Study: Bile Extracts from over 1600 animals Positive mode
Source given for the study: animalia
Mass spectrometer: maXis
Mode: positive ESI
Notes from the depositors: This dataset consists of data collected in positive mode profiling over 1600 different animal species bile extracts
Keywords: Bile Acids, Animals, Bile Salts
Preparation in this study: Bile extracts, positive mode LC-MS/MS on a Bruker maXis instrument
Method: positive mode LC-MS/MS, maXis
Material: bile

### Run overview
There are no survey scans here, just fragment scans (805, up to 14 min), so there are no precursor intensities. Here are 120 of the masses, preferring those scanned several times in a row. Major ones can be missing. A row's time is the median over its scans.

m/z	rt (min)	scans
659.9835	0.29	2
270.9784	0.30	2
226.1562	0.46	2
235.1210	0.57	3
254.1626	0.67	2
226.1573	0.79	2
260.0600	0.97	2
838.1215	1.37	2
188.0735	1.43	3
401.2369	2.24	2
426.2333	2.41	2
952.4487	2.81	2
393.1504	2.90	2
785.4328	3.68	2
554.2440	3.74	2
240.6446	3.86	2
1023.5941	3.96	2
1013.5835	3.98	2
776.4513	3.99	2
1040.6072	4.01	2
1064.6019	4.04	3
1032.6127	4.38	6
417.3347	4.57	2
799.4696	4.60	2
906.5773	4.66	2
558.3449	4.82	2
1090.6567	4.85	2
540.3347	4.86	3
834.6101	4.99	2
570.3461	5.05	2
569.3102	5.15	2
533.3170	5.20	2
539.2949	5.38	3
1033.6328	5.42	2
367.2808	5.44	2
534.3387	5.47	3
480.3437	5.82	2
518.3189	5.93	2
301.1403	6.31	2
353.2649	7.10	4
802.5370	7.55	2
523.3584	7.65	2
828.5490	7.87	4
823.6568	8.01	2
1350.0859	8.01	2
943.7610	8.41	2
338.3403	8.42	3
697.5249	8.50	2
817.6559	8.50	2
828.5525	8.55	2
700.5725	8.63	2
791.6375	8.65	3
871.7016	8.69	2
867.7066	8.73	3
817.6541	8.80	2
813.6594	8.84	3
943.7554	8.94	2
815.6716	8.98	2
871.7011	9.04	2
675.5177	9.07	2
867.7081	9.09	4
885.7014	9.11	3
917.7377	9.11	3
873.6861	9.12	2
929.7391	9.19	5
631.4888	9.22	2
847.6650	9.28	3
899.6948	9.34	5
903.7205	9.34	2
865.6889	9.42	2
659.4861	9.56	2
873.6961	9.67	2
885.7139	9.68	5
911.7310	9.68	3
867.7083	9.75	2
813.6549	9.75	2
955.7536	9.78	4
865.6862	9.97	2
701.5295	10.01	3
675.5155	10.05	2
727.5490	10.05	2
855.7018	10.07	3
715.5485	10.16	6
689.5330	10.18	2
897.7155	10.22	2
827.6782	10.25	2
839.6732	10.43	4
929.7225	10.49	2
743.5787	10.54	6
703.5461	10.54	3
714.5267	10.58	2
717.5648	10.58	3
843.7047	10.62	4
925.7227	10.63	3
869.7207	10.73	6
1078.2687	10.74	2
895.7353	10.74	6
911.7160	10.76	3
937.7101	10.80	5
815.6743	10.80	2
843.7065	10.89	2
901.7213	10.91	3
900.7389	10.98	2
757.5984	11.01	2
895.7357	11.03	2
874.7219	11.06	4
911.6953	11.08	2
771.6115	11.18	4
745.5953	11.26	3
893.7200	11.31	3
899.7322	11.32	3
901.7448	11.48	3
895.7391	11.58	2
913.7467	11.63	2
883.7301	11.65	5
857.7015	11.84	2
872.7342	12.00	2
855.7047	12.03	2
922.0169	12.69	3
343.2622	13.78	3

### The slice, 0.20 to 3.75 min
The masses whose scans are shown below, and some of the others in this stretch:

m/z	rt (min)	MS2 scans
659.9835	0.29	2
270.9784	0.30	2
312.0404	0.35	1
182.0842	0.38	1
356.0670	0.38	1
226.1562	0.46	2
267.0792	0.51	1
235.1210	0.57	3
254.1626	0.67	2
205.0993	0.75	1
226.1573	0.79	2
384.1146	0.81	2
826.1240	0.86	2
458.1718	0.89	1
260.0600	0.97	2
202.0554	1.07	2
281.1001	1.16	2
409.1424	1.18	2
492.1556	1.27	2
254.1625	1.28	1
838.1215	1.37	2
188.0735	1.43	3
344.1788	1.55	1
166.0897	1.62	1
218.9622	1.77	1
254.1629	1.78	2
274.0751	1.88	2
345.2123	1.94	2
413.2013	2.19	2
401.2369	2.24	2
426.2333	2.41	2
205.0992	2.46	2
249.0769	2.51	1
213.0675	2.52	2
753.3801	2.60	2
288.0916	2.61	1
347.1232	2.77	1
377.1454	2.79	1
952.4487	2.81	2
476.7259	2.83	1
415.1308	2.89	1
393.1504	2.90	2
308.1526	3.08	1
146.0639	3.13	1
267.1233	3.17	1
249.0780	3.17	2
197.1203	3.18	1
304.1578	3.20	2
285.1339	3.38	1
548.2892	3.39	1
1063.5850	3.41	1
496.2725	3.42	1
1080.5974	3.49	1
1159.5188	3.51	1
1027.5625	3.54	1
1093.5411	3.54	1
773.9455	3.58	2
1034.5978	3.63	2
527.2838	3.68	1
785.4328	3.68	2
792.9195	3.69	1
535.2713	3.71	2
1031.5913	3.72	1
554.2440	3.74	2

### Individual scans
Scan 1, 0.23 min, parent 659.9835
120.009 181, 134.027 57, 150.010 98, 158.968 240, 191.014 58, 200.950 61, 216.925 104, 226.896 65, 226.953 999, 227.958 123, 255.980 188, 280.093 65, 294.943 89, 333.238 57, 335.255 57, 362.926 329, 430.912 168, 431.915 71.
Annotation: Reads as inorganic or metal-containing ion. A better scan would help confirm this.

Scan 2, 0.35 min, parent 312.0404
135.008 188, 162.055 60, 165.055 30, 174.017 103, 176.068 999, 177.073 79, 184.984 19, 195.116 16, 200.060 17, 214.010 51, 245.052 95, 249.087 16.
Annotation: No confident formula. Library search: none.

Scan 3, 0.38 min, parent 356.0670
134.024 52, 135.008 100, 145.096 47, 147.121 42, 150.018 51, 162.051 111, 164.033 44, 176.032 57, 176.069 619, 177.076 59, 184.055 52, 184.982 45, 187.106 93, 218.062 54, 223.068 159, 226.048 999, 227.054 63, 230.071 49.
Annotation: Tentative formulas, best first: C10H19N3O7PS+, score 0.12. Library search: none.

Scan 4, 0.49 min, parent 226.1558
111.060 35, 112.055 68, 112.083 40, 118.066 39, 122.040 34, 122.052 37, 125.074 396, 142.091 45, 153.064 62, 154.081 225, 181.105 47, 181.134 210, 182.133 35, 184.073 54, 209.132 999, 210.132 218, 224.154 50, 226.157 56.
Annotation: Best ion formula, uncertain: C11H20N3O2+. A better scan would help confirm this.

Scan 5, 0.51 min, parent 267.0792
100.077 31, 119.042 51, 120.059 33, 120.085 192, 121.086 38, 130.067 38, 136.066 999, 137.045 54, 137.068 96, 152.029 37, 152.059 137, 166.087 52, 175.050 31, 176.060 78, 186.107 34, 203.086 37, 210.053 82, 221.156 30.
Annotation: Tentative formulas, best first: C12H15N2O3S+, score 0.42. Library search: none.

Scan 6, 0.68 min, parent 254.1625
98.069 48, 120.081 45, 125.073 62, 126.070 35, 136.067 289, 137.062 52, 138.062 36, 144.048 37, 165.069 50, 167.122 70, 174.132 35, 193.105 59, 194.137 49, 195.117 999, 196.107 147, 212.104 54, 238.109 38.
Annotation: Best ion formula, uncertain: C11H20N5O2+. A better scan would help confirm this. Much of the strong signal is not assigned to this ion.

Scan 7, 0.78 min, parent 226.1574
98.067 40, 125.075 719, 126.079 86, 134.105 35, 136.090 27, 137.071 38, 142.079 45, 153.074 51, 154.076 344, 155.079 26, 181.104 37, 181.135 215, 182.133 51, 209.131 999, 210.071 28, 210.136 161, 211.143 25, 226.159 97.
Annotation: Losses from the precursor: NH3 to 209.131, CH3NO to 181.135. No confident formula. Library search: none.

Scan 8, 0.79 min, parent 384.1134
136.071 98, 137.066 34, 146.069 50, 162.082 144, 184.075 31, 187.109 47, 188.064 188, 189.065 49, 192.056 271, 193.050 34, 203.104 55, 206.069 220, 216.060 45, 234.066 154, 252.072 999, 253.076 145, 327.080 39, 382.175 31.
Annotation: C14H17N5O8, [M+H]+: S-N6-succinyladenosine or an isomer (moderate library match). O=C(O)CC(Nc1ncnc2c1ncn2C1OC(CO)C(O)C1O)C(=O)O.
Fragment ions: 252.072: C9H10N5O4+

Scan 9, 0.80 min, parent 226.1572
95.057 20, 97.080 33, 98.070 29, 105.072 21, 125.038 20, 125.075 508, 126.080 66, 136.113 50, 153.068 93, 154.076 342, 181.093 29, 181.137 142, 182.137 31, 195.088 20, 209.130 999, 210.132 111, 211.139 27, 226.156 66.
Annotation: Losses from the precursor: NH3 to 209.130, CH3NO to 181.137. No confident formula. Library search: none.

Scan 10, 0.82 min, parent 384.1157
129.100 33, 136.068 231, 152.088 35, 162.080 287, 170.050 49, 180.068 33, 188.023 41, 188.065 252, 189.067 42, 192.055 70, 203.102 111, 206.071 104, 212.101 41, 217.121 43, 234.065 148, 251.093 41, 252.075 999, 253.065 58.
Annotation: Level 3: C14H17N5O8 | [M+H]+ | S-N6-succinyladenosine or isomer | O=C(O)C(CC(=O)O)Nc1ncnc2c1ncn2C1OC(CO)C(O)C1O.
Fragment ions: 206.071: C13H8N3+; 252.075: C9H10N5O4+

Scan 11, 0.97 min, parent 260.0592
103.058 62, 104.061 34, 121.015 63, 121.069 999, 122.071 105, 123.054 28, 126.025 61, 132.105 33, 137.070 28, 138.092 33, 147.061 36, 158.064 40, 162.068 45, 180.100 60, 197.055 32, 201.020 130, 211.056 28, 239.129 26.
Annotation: Tentative formulas, best first: C10H14NO5S+, score 0.27. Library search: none.

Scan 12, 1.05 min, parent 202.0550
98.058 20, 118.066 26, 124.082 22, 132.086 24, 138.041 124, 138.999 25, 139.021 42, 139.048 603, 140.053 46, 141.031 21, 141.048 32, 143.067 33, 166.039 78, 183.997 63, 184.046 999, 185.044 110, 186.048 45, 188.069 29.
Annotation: No confident formula. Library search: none.

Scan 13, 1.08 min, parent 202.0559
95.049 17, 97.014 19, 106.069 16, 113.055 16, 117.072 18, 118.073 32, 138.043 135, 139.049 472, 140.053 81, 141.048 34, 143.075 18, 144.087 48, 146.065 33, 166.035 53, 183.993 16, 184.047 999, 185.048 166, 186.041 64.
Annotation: Losses from the precursor: H2O to 184.047. No confident formula. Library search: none.

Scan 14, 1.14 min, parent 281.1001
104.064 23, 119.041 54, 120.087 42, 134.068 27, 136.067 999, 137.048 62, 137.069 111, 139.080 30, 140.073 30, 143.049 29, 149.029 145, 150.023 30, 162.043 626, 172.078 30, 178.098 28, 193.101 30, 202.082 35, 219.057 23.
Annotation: C10H13N6O4+; most likely C10H12N6O4 as [M+H]+. No structure assigned. Much of the strong signal is not assigned to this ion.

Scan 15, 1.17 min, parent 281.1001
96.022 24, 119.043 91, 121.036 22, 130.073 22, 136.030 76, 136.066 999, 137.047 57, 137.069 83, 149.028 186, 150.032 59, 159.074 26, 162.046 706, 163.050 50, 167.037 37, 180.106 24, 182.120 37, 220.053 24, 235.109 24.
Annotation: Ion formula C10H13N6O4+; adduct and structure open. A better scan would help confirm this. Much of the strong signal is not assigned to this ion.

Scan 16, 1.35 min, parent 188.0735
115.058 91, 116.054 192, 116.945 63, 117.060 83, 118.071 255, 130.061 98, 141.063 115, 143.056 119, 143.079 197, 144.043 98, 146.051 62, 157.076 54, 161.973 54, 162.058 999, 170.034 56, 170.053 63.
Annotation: Tentative formulas, best first: C8H14NO2S+, score 0.19. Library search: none.

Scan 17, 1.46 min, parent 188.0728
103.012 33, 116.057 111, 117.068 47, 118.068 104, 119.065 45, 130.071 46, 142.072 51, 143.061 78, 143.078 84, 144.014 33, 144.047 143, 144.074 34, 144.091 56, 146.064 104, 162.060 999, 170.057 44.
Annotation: Best ion formula, uncertain: C11H10NO2+. A better scan would help confirm this. Much of the strong signal is not assigned to this ion.

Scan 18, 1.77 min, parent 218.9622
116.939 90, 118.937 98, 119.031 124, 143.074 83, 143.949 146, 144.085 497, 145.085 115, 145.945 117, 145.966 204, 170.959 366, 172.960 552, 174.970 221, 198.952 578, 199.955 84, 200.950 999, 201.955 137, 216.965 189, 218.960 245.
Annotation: Losses from the precursor: H2O to 200.950, CH4S to 170.959. No confident formula. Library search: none.

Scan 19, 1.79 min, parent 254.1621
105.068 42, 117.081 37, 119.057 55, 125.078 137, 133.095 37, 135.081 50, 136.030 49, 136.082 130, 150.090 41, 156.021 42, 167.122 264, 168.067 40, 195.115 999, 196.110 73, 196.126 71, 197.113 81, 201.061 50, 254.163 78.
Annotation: Best ion formula, uncertain: C11H20N5O2+. A better scan would help confirm this.
Fragment ions: 105.068: C8H9+; 195.115: C10H15N2O2+; 196.110: C9H14N3O2+; 254.163: C11H20N5O2+ (precursor)
Ranked candidates for C11H19N5O2 [M+H]+: Verpacamide A, NC(N)=NCCCC1NC(=O)C2CCCN2C1=O, p=39%; not listed, p=61%

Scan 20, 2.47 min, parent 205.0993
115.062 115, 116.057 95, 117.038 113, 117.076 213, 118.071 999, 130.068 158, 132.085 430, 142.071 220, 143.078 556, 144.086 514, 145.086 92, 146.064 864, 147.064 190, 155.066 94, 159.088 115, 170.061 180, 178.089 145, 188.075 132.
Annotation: C11H13N2O2+; most likely C11H12N2O2 as [M+H]+. No structure assigned. Much of the strong signal is not assigned to this ion.

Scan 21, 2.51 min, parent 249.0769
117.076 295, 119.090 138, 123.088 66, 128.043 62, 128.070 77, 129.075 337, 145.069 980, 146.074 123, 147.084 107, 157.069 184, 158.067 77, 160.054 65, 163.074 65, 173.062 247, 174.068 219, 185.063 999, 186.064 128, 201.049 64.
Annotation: Best ion formula, uncertain: C13H13O5+. Much of the strong signal is not assigned to this ion.

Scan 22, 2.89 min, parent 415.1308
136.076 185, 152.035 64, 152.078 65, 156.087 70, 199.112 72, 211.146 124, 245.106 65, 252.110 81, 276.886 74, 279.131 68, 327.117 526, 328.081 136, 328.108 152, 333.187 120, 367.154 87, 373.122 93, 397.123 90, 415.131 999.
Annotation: Losses from the precursor: H2O to 397.123, C2H2O to 373.122. No confident formula. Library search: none.

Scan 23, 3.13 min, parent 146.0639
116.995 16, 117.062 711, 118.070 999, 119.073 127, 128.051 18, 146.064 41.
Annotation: Ion formula C6H12NOS+; adduct and structure open.
Fragment ions: 118.070: C5H12NS+; 146.064: C6H12NOS+ (precursor)
Ranked candidates: 3-(ethylamino)thiolan-2-one, CCNC1CCSC1=O as [M+H]+, p=9%; Ethionine, CCSCCC(N)C(=O)O as [M+H-H2O]+, p=3%; not listed, p=88%

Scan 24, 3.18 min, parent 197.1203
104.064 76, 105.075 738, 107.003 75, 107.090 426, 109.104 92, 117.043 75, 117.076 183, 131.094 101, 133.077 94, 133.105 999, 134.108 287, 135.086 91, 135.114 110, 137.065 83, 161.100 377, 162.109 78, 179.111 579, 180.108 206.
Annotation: Losses from the precursor: H2O to 179.111, 2 H2O to 161.100, CH2O2 + H2O to 133.105. No confident formula. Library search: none.

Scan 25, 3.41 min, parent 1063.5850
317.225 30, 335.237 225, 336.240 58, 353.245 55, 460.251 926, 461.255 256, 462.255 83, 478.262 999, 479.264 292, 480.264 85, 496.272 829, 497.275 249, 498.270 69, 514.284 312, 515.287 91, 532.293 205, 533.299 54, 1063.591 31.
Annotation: Ion formula C52H91N2O16S2+; adduct and structure open.

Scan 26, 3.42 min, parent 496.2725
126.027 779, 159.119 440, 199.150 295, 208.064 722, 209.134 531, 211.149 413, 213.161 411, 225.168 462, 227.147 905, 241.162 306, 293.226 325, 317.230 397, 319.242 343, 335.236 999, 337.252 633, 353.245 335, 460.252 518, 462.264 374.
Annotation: Ion formula C26H42NO6S+; adduct and structure open. Likely class: Steroids and steroid derivatives.
Fragment ions: 159.119: C9H19S+; 208.064: C7H14NO4S+; 213.161: C16H21+; 225.168: C14H25S+; 227.147: C13H23OS+; 241.162: C14H25OS+; 353.245: C24H33O2+; 460.252: C26H38NO4S+

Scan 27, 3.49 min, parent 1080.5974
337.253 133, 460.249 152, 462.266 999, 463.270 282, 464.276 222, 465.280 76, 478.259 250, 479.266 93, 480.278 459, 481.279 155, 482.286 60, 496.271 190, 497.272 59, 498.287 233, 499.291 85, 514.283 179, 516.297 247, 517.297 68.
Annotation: C52H94N3O16S2+; most likely C26H45NO8S as [2M+NH4]+. No structure assigned. Another ion of the same compound would help confirm this.

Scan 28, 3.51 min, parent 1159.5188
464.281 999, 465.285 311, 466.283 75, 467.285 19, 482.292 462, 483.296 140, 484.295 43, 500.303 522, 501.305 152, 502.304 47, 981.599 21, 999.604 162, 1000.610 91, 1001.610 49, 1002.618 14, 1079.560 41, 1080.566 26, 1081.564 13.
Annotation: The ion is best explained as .

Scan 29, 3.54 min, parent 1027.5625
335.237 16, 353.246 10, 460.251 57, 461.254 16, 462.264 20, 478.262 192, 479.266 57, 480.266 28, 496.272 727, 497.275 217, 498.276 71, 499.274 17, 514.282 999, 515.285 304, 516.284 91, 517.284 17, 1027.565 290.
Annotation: Ion formula C52H87N2O14S2+; adduct and structure open.

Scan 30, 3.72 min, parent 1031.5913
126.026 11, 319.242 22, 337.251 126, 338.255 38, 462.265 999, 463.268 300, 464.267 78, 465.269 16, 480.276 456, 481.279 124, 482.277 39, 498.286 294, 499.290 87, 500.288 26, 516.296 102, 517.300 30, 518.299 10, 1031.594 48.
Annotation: Ion formula C52H91N2O14S2+; adduct and structure open.

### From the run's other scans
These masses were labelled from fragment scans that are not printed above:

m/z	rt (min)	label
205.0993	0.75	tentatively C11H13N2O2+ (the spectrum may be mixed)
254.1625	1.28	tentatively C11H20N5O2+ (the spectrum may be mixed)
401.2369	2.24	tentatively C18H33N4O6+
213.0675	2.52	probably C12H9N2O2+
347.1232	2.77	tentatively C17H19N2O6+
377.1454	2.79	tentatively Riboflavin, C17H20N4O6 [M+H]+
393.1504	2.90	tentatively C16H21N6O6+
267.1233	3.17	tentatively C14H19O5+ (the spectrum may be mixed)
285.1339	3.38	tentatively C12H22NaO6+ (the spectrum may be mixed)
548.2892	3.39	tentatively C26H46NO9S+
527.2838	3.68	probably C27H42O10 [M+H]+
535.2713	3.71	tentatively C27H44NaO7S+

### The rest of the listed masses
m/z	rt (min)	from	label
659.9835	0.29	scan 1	probably an inorganic or metal-containing ion
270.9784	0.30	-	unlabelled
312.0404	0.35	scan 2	unlabelled
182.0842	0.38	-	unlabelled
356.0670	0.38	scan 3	unlabelled
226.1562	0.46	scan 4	tentatively C11H20N3O2+
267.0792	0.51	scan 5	unlabelled
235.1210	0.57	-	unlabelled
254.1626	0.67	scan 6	tentatively C11H20N5O2+ (the spectrum may be mixed)
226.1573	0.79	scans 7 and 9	unlabelled
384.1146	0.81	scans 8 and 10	tentatively S-N6-succinyladenosine or an isomer, C14H17N5O8 [M+H]+
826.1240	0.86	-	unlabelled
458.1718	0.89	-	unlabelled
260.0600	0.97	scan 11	unlabelled
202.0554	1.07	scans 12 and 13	unlabelled
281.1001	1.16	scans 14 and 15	probably C10H12N6O4 [M+H]+ (the spectrum may be mixed)
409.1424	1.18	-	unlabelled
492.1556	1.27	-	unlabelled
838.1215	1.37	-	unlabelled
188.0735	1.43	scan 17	tentatively C11H10NO2+ (the spectrum may be mixed)
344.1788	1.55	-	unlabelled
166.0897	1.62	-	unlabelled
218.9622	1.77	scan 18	unlabelled
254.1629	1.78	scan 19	tentatively C11H20N5O2+
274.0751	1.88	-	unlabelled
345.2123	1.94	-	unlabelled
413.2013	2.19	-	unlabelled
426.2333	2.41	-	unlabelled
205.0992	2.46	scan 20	probably C11H12N2O2 [M+H]+ (the spectrum may be mixed)
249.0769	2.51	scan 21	tentatively C13H13O5+ (the spectrum may be mixed)
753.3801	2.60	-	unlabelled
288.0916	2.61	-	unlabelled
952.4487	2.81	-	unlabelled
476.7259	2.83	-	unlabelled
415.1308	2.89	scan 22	unlabelled
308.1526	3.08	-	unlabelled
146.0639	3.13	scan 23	C6H12NOS+
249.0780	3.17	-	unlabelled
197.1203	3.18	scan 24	unlabelled
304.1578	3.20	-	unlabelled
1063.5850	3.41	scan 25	C52H91N2O16S2+
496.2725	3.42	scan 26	C26H42NO6S+
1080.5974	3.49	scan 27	probably C26H45NO8S [2M+NH4]+
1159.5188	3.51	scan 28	unlabelled
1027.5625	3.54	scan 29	C52H87N2O14S2+
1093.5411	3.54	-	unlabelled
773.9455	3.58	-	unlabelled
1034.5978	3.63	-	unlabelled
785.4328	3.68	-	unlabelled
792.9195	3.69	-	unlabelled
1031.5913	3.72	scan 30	C52H91N2O14S2+
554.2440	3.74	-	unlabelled